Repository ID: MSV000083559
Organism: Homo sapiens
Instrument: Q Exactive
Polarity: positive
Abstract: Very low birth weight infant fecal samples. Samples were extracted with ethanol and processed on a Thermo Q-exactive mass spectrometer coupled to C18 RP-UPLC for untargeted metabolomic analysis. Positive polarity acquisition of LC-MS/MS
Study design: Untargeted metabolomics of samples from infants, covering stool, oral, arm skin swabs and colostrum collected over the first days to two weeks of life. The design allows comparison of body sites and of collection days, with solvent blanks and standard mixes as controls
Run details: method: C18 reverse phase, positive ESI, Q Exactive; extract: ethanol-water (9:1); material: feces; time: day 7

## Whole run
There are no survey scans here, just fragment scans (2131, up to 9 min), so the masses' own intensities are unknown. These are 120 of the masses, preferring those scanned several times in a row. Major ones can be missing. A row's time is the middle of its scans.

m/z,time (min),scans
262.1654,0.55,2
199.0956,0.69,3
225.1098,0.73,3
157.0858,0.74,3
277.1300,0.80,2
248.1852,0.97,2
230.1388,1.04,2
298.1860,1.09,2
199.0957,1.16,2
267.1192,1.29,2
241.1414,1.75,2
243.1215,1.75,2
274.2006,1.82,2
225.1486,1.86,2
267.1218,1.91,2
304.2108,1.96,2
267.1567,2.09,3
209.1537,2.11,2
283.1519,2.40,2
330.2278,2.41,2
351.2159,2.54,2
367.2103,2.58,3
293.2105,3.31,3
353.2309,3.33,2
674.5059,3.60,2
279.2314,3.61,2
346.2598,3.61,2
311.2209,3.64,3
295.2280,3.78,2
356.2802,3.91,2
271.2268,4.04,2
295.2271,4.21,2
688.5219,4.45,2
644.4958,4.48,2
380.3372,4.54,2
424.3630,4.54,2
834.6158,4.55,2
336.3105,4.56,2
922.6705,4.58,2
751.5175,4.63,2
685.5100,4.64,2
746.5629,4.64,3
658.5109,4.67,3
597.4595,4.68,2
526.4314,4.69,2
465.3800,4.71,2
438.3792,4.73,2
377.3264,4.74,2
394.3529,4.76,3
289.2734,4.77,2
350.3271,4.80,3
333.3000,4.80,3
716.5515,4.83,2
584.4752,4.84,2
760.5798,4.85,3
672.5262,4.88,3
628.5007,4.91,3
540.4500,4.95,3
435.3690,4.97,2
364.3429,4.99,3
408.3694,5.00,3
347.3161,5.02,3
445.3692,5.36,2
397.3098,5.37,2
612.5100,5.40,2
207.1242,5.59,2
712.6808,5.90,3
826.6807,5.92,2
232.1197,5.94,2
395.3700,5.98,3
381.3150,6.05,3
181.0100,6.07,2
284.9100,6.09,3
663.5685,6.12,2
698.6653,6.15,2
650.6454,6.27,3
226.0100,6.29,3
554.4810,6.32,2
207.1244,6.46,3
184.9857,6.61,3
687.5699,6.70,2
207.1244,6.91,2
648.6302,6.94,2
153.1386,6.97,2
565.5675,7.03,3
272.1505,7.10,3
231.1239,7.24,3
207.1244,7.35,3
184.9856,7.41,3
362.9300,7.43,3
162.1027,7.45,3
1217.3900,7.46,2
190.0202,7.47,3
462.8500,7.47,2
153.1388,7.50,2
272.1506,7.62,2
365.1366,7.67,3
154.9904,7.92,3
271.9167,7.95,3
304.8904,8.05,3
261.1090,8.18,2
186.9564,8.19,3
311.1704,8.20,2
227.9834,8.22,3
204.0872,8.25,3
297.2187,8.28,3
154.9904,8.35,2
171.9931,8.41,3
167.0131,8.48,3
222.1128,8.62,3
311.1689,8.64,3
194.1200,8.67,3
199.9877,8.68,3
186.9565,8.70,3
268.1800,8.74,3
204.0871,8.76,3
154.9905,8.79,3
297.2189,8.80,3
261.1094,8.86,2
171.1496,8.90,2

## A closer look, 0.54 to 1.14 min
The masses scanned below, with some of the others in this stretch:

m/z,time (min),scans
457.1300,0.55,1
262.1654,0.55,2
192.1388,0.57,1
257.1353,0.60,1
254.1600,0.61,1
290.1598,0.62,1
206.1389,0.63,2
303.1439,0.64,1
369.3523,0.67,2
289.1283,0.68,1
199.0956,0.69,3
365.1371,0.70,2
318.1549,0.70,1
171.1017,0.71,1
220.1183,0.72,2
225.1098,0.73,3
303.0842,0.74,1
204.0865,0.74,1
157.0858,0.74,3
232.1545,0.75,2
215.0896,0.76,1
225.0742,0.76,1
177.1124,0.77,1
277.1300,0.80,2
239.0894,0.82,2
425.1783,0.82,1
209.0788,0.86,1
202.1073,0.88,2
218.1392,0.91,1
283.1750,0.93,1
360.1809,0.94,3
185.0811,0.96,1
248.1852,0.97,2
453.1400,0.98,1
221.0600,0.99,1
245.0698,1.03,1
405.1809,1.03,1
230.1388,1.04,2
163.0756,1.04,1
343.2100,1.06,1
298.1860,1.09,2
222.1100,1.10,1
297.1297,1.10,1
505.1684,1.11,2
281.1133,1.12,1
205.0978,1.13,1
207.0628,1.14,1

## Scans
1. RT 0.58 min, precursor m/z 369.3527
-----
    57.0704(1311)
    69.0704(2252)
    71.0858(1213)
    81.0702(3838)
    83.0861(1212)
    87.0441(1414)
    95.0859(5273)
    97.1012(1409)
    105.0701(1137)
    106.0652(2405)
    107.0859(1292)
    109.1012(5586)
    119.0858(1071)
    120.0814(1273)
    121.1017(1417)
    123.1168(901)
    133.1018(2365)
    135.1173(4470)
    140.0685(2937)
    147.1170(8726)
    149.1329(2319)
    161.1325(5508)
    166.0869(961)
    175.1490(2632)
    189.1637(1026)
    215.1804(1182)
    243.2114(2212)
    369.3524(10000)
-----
Precursor ion composition C27H45+; no structure assigned.
Peak formulas, by exact mass:
  57.0704 = C4H9+
  69.0704 = C5H9+
  71.0858 = C5H11+
  81.0702 = C6H9+
  83.0861 = C6H11+
  95.0859 = C7H11+
  97.1012 = C7H13+
  105.0701 = C8H9+
  107.0859 = C8H11+
  109.1012 = C8H13+
  119.0858 = C9H11+
  121.1017 = C9H13+
  123.1168 = C9H15+
  133.1018 = C10H13+
  135.1173 = C10H15+
  147.1170 = C11H15+
  149.1329 = C11H17+
  161.1325 = C12H17+
  175.1490 = C13H19+
  189.1637 = C14H21+
  215.1804 = C16H23+
  243.2114 = C18H27+
  369.3524 = C27H45+ (precursor)

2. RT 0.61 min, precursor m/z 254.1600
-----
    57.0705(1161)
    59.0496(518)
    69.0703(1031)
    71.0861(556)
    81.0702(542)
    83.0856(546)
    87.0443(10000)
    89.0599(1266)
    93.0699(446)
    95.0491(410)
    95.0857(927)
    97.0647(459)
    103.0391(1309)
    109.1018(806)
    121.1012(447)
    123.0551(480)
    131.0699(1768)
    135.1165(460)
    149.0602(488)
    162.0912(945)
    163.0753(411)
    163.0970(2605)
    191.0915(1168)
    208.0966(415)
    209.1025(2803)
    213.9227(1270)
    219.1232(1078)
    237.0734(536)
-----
Ion C10H24NO6+, likely [M+NH4]+ of C10H20O6; structure open. (p = 0.95).
Peak formulas, by exact mass:
  57.0705 = C4H9+
  59.0496 = C3H7O+
  69.0703 = C5H9+
  71.0861 = C5H11+
  81.0702 = C6H9+
  83.0856 = C6H11+
  87.0443 = C4H7O2+
  89.0599 = C4H9O2+
  93.0699 = C7H9+
  95.0491 = C6H7O+
  95.0857 = C7H11+
  97.0647 = C6H9O+
  103.0391 = C4H7O3+
  109.1018 = C8H13+
  121.1012 = C9H13+
  131.0699 = C6H11O3+
  163.0970 = C7H15O4+ loss of C3H9NO2
  191.0915 = C8H15O5+
  209.1025 = C8H17O6+ loss of C2H7N
  219.1232 = C10H19O5+ loss of H2O + NH3

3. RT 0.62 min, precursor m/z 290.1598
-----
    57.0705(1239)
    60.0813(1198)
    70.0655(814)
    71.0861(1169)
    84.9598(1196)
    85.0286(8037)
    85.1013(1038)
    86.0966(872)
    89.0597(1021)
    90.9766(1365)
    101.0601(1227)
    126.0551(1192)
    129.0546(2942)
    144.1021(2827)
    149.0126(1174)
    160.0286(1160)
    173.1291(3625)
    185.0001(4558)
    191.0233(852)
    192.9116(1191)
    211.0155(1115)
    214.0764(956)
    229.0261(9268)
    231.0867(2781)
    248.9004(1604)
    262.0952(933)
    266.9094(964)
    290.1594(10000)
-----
Level 3: CAR 6:1;O2 | C13H23NO6 | [M+H]+.
Peak formulas, by exact mass:
  57.0705 = C4H9+
  60.0813 = C3H10N+
  70.0655 = C4H8N+
  71.0861 = C5H11+
  85.0286 = C4H5O2+
  85.1013 = C6H13+
  86.0966 = C5H12N+
  89.0597 = C4H9O2+
  101.0601 = C5H9O2+
  126.0551 = C6H8NO2+
  129.0546 = C6H9O3+
  144.1021 = C7H14NO2+
  231.0867 = C10H15O6+ loss of C3H9N
  290.1594 = C13H24NO6+ (precursor)

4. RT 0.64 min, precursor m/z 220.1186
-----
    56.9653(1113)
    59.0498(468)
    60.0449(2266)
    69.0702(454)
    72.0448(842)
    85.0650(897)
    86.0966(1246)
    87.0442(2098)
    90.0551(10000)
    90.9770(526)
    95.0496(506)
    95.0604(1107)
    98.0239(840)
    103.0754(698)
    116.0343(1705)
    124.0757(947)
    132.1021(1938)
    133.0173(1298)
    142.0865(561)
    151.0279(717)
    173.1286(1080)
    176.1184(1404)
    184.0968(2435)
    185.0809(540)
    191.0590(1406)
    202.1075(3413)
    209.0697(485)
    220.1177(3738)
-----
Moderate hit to pantothenic acid, CC(C)(CO)C(O)C(=O)NCCC(=O)O; C9H17NO5 as [M+H]+. The formula is firmer than the structure.
Peak formulas, by exact mass:
  59.0498 = C3H7O+
  69.0702 = C5H9+
  72.0448 = C3H6NO+
  85.0650 = C5H9O+
  86.0966 = C5H12N+
  90.0551 = C3H8NO2+
  95.0496 = C6H7O+
  98.0239 = C4H4NO2+
  103.0754 = C5H11O2+
  116.0343 = C4H6NO3+
  124.0757 = C7H10NO+
  142.0865 = C7H12NO2+ loss of C2H6O3
  184.0968 = C9H14NO3+ loss of 2 H2O
  202.1075 = C9H16NO4+ loss of H2O
  220.1177 = C9H18NO5+ (precursor)

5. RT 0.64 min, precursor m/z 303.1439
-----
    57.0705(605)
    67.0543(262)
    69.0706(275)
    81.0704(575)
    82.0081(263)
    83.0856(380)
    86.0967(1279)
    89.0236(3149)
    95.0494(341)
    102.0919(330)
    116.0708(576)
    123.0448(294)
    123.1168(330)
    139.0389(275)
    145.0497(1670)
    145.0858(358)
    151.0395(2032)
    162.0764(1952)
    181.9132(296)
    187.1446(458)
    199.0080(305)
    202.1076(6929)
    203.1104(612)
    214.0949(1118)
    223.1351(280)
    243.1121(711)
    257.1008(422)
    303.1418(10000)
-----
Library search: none. No formula scored well. Small ions: 116.0708 C5H10NO2+, 89.0236 C3H5O3+, 86.0967 C5H12N+, 83.0856 C6H11+, 81.0704 C6H9+, 57.0705 C4H9+. Often a marker: 86.0967 (leucine or isoleucine immonium); isomers are possible.

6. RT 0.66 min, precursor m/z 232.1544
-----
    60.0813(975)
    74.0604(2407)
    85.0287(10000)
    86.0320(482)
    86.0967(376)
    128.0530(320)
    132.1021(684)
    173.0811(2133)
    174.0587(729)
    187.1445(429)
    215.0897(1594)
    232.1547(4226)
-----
Level 3: CAR 4:0 | C11H21NO4 | [M+H]+. Branching and the place of the chain on the backbone are not determined.
Peak formulas, by exact mass:
  60.0813 = C3H10N+
  74.0604 = C3H8NO+
  85.0287 = C4H5O2+
  132.1021 = C6H14NO2+
  173.0811 = C8H13O4+ loss of C3H9N
  232.1547 = C11H22NO4+ (precursor)

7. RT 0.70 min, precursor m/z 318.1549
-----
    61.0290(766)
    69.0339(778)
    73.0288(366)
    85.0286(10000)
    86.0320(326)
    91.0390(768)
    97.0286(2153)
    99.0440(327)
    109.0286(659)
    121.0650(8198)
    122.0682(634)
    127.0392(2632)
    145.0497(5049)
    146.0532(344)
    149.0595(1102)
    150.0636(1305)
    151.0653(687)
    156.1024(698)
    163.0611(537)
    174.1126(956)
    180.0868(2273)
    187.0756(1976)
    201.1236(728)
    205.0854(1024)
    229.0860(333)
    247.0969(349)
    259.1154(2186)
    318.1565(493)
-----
The ion is C14H24NO7+. (p = 1.00).
Peak formulas, by exact mass:
  61.0290 = C2H5O2+
  69.0339 = C4H5O+
  85.0286 = C4H5O2+
  91.0390 = C3H7O3+
  97.0286 = C5H5O2+
  109.0286 = C6H5O2+
  121.0650 = C8H9O+
  127.0392 = C6H7O3+
  145.0497 = C6H9O4+
  149.0595 = C9H9O2+
  156.1024 = C8H14NO2+
  163.0611 = C6H11O5+
  174.1126 = C8H16NO3+
  180.0868 = C6H14NO5+
  187.0756 = C12H11O2+
  205.0854 = C12H13O3+
  318.1565 = C14H24NO7+ (precursor)

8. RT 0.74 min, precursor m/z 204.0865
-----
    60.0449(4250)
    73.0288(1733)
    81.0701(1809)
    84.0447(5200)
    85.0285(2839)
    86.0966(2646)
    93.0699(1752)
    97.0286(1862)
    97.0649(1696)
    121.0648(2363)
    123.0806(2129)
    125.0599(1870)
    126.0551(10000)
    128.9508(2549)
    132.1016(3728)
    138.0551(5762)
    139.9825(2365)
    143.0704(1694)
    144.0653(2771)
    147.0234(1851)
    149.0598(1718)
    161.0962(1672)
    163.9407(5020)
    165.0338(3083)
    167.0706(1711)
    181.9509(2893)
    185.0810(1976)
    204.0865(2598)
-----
The ion is C8H14NO5+. (p = 1.00).
Peak formulas, by exact mass:
  60.0449 = C2H6NO+
  73.0288 = C3H5O2+
  81.0701 = C6H9+
  84.0447 = C4H6NO+
  85.0285 = C4H5O2+
  86.0966 = C5H12N+
  93.0699 = C7H9+
  97.0286 = C5H5O2+
  97.0649 = C6H9O+
  125.0599 = C7H9O2+ loss of CH5NO3
  126.0551 = C6H8NO2+ loss of C2H6O3
  132.1016 = C6H14NO2+ loss of C2O3
  138.0551 = C7H8NO2+
  143.0704 = C7H11O3+ loss of CH3NO2
  144.0653 = C6H10NO3+ loss of C2H4O2
  204.0865 = C8H14NO5+ (precursor)

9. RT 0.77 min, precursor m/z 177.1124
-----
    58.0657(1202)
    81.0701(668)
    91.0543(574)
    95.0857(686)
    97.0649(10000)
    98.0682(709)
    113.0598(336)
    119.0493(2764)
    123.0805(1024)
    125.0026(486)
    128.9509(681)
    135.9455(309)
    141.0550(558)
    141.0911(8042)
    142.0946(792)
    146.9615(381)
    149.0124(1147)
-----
Ion C8H17O4+, likely [M+H]+ of C8H16O4; structure open. (p = 0.95).
Peak formulas, by exact mass:
  81.0701 = C6H9+
  91.0543 = C7H7+
  95.0857 = C7H11+
  97.0649 = C6H9O+
  123.0805 = C8H11O+ loss of 3 H2O
  141.0911 = C8H13O2+ loss of 2 H2O
Chance of each structure for C8H16O4 [M+H]+:
  CC(O)C1(O)CCC(O)OC1C (in silico) (18%)
  2,3-Dihydropyrenophorolic acid, CC(O)CCC(O)CCC(=O)O (4%)
  none of these (78%)

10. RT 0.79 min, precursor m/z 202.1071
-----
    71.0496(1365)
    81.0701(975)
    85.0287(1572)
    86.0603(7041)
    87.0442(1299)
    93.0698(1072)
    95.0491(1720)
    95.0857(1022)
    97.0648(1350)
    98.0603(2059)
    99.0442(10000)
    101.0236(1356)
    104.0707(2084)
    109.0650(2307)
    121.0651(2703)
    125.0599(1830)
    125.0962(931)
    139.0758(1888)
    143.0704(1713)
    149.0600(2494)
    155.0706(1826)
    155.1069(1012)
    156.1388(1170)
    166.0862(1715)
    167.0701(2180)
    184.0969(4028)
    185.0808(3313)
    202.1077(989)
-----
The ion is C9H16NO4+. (p = 1.00).
Peak formulas, by exact mass:
  71.0496 = C4H7O+
  81.0701 = C6H9+
  85.0287 = C4H5O2+
  86.0603 = C4H8NO+
  87.0442 = C4H7O2+
  93.0698 = C7H9+
  95.0491 = C6H7O+
  95.0857 = C7H11+
  97.0648 = C6H9O+
  98.0603 = C5H8NO+
  99.0442 = C5H7O2+
  101.0236 = C4H5O3+
  104.0707 = C4H10NO2+ loss of C5H6O2
  109.0650 = C7H9O+ loss of C2H7NO3
  121.0651 = C8H9O+
  125.0599 = C7H9O2+ loss of C2H7NO2
  125.0962 = C8H13O+ loss of CH3NO3
  139.0758 = C8H11O2+ loss of CH5NO2
  143.0704 = C7H11O3+ loss of C2H5NO
  149.0600 = C9H9O2+ loss of 2 H2O + NH3
  155.0706 = C8H11O3+ loss of CH5NO
  166.0862 = C9H12NO2+ loss of 2 H2O
  167.0701 = C9H11O3+ loss of H2O + NH3
  184.0969 = C9H14NO3+ loss of H2O
  185.0808 = C9H13O4+ loss of NH3
  202.1077 = C9H16NO4+ (precursor)

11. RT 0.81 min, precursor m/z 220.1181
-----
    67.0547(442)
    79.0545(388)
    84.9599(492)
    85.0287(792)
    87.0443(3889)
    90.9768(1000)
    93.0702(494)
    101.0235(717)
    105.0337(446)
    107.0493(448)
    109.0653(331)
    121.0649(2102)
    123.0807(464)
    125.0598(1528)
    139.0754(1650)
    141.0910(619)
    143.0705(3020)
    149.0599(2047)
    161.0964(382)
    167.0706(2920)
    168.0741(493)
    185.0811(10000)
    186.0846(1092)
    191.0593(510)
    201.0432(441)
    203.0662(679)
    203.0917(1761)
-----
The ion is C9H18NO5+. (p = 0.99).
Peak formulas, by exact mass:
  67.0547 = C5H7+
  85.0287 = C4H5O2+
  87.0443 = C4H7O2+
  93.0702 = C7H9+
  101.0235 = C4H5O3+
  105.0337 = C7H5O+
  107.0493 = C7H7O+
  121.0649 = C8H9O+
  123.0807 = C8H11O+
  125.0598 = C7H9O2+
  139.0754 = C8H11O2+
  141.0910 = C8H13O2+ loss of CH5NO3
  143.0705 = C7H11O3+ loss of C2H7NO2
  149.0599 = C9H9O2+
  167.0706 = C9H11O3+ loss of 2 H2O + NH3
  185.0811 = C9H13O4+ loss of H2O + NH3
  203.0917 = C9H15O5+ loss of NH3

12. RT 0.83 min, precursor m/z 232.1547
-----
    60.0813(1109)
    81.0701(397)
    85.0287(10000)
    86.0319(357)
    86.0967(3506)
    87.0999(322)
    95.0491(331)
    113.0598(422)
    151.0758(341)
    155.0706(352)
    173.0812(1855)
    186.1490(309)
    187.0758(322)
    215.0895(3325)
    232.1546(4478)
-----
acylcarnitine; CAR 4:0; C11H21NO4; [M+H]+.
Peak formulas, by exact mass:
  60.0813 = C3H10N+
  85.0287 = C4H5O2+
  86.0967 = C5H12N+
  113.0598 = C6H9O2+
  173.0812 = C8H13O4+ loss of C3H9N
  232.1546 = C11H22NO4+ (precursor)

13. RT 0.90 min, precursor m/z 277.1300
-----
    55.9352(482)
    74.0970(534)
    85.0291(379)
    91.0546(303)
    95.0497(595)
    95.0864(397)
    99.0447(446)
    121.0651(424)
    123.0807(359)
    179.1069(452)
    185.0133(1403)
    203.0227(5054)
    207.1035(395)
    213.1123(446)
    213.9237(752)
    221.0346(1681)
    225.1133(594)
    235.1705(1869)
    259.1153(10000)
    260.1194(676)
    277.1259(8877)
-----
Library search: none. No formula scored well. Small ions: 95.0497 C6H7O+, 74.0970 C4H12N+.

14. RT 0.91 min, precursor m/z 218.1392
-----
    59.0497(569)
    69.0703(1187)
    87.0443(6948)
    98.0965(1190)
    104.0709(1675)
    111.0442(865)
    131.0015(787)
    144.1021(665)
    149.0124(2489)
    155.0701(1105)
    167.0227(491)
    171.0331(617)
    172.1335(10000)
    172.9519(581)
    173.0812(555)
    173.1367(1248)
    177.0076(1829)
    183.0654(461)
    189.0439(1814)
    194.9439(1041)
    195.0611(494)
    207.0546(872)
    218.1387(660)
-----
The ion is C10H20NO4+. (p = 1.00).
Peak formulas, by exact mass:
  59.0497 = C3H7O+
  69.0703 = C5H9+
  87.0443 = C4H7O2+
  98.0965 = C6H12N+
  104.0709 = C4H10NO2+
  111.0442 = C6H7O2+
  144.1021 = C7H14NO2+ loss of C3H6O2
  155.0701 = C8H11O3+
  172.1335 = C9H18NO2+ loss of CH2O2
  173.0812 = C8H13O4+ loss of C2H7N
  218.1387 = C10H20NO4+ (precursor)

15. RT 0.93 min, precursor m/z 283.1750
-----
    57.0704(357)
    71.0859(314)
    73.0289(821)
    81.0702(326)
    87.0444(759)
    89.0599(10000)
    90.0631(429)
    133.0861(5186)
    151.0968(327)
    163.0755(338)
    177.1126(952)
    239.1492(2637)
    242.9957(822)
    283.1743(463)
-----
Tentative: Hexaethylene glycol (C12H26O7, [M+H]+), OCCOCCOCCOCCOCCOCCO, or a close isomer.
Peak formulas, by exact mass:
  87.0444 = C4H7O2+
  89.0599 = C4H9O2+
  133.0861 = C6H13O3+
  151.0968 = C6H15O4+
  177.1126 = C8H17O4+
  239.1492 = C10H23O6+ loss of C2H4O
  283.1743 = C12H27O7+ (precursor)

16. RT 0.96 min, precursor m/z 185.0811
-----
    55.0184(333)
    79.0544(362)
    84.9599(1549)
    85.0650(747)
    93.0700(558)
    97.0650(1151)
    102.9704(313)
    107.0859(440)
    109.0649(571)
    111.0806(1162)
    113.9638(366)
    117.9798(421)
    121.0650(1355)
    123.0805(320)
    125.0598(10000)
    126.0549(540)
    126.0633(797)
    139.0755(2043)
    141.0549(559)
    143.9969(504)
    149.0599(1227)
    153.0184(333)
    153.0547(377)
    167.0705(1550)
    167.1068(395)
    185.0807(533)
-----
The ion is C9H13O4+. (p = 1.00).
Peak formulas, by exact mass:
  85.0650 = C5H9O+
  93.0700 = C7H9+ loss of C2H4O4
  97.0650 = C6H9O+ loss of C3H4O3
  107.0859 = C8H11+ loss of CH2O4
  109.0649 = C7H9O+ loss of C2H4O3
  111.0806 = C7H11O+ loss of C2H2O3
  121.0650 = C8H9O+ loss of CH2O2 + H2O
  125.0598 = C7H9O2+ loss of C2H4O2
  139.0755 = C8H11O2+ loss of CH2O2
  141.0549 = C7H9O3+ loss of C2H4O
  149.0599 = C9H9O2+ loss of 2 H2O
  167.0705 = C9H11O3+ loss of H2O
  185.0807 = C9H13O4+ (precursor)

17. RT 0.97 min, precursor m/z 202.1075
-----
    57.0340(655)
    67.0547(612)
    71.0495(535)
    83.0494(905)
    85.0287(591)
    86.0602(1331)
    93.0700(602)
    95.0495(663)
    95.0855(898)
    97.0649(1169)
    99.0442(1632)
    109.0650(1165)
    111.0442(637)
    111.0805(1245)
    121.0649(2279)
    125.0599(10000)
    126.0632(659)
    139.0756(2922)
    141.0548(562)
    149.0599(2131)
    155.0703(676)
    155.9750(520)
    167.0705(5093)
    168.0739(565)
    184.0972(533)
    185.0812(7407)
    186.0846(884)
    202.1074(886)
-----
The ion is C9H16NO4+. (p = 1.00).
Peak formulas, by exact mass:
  57.0340 = C3H5O+
  67.0547 = C5H7+
  71.0495 = C4H7O+
  83.0494 = C5H7O+
  85.0287 = C4H5O2+
  93.0700 = C7H9+
  95.0495 = C6H7O+
  95.0855 = C7H11+
  97.0649 = C6H9O+
  99.0442 = C5H7O2+
  109.0650 = C7H9O+ loss of C2H7NO3
  111.0442 = C6H7O2+ loss of C3H9NO2
  111.0805 = C7H11O+ loss of C2H5NO3
  121.0649 = C8H9O+
  125.0599 = C7H9O2+ loss of C2H7NO2
  139.0756 = C8H11O2+ loss of CH5NO2
  141.0548 = C7H9O3+ loss of C2H7NO
  149.0599 = C9H9O2+ loss of 2 H2O + NH3
  155.0703 = C8H11O3+ loss of CH5NO
  167.0705 = C9H11O3+ loss of H2O + NH3
  184.0972 = C9H14NO3+ loss of H2O
  185.0812 = C9H13O4+ loss of NH3
  202.1074 = C9H16NO4+ (precursor)

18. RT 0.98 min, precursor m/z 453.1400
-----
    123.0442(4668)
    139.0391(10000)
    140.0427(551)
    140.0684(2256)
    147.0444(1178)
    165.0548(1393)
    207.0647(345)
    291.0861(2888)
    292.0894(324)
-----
Ion C21H25O11+, likely [M+H]+ of C21H24O11; structure open. (p = 0.97). Likely class: Flavonoids.
Peak formulas, by exact mass:
  123.0442 = C7H7O2+
  139.0391 = C7H7O3+
  147.0444 = C9H7O2+
  165.0548 = C9H9O3+
  291.0861 = C15H15O6+
Chance of each structure for C21H24O11 [M+H]+:
  Catechin 7-O-glucopyranoside, OCC1OC(Oc2cc(O)c3c(c2)OC(c2ccc(O)c(O)c2)C(O)C3)C(O)C(O)C1O (50%)
  Catechin-5-O-glucoside, OCC1OC(Oc2cc(O)cc3c2CC(O)C(c2ccc(O)c(O)c2)O3)C(O)C(O)C1O (17%)
  Catechin 4'-O-glucopyranoside, OCC1OC(Oc2ccc(C3Oc4cc(O)cc(O)c4CC3O)cc2O)C(O)C(O)C1O (7%)
  Catechin 3'-glucoside, OCC1OC(Oc2cc(C3Oc4cc(O)cc(O)c4CC3O)ccc2O)C(O)C(O)C1O (5%)
  none of these (21%)

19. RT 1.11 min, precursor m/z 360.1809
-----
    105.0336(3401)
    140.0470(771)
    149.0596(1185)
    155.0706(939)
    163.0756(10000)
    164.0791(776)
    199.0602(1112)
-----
Ion C20H26NO5+, likely [M+NH4]+ of C20H22O5; structure open. (p = 0.91). Likely class: Benzene and substituted derivatives.
Peak formulas, by exact mass:
  105.0336 = C7H5O+
  149.0596 = C9H9O2+
  155.0706 = C8H11O3+
  163.0756 = C10H11O2+
  199.0602 = C9H11O5+

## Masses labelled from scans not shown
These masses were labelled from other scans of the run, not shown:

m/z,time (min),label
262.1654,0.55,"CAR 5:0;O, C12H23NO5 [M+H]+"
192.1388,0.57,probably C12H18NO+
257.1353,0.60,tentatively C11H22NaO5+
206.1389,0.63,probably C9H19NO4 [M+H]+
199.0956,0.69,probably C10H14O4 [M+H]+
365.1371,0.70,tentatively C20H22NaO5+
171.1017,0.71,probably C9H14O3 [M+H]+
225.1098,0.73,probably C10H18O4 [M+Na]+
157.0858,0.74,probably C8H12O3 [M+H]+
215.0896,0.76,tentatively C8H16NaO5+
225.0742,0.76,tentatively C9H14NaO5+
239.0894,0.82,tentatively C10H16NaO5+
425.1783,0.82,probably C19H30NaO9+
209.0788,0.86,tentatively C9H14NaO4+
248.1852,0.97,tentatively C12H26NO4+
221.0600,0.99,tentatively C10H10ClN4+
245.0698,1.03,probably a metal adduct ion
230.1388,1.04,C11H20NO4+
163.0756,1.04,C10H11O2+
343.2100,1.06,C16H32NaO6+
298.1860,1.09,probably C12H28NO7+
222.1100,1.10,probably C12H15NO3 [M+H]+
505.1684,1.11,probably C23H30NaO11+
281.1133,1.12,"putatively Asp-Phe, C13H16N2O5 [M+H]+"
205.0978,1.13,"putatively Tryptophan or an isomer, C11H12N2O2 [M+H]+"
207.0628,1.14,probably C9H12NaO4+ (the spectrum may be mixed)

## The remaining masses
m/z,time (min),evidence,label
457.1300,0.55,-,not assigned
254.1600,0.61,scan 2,probably C10H20O6 [M+NH4]+
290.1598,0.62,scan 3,"CAR 6:1;O2, C13H23NO6 [M+H]+"
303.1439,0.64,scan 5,not assigned
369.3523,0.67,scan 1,C27H45+
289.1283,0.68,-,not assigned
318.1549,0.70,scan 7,C14H24NO7+
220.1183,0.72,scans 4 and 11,"tentatively pantothenic acid or an isomer, C9H17NO5 [M+H]+"
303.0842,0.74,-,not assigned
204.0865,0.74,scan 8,C8H14NO5+
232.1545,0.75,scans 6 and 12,"CAR 4:0, C11H21NO4 [M+H]+"
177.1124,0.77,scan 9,probably C8H16O4 [M+H]+
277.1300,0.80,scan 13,not assigned
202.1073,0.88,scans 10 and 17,C9H16NO4+
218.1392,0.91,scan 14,C10H20NO4+
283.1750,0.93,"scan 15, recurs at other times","tentatively Hexaethylene glycol or an isomer, C12H26O7 [M+H]+, usually a lab contaminant (perhaps background, or a peak's tail)"
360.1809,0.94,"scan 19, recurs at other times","probably C20H22O5 [M+NH4]+ (perhaps background, or a peak's tail)"
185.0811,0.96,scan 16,C9H13O4+
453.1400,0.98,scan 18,probably C21H24O11 [M+H]+
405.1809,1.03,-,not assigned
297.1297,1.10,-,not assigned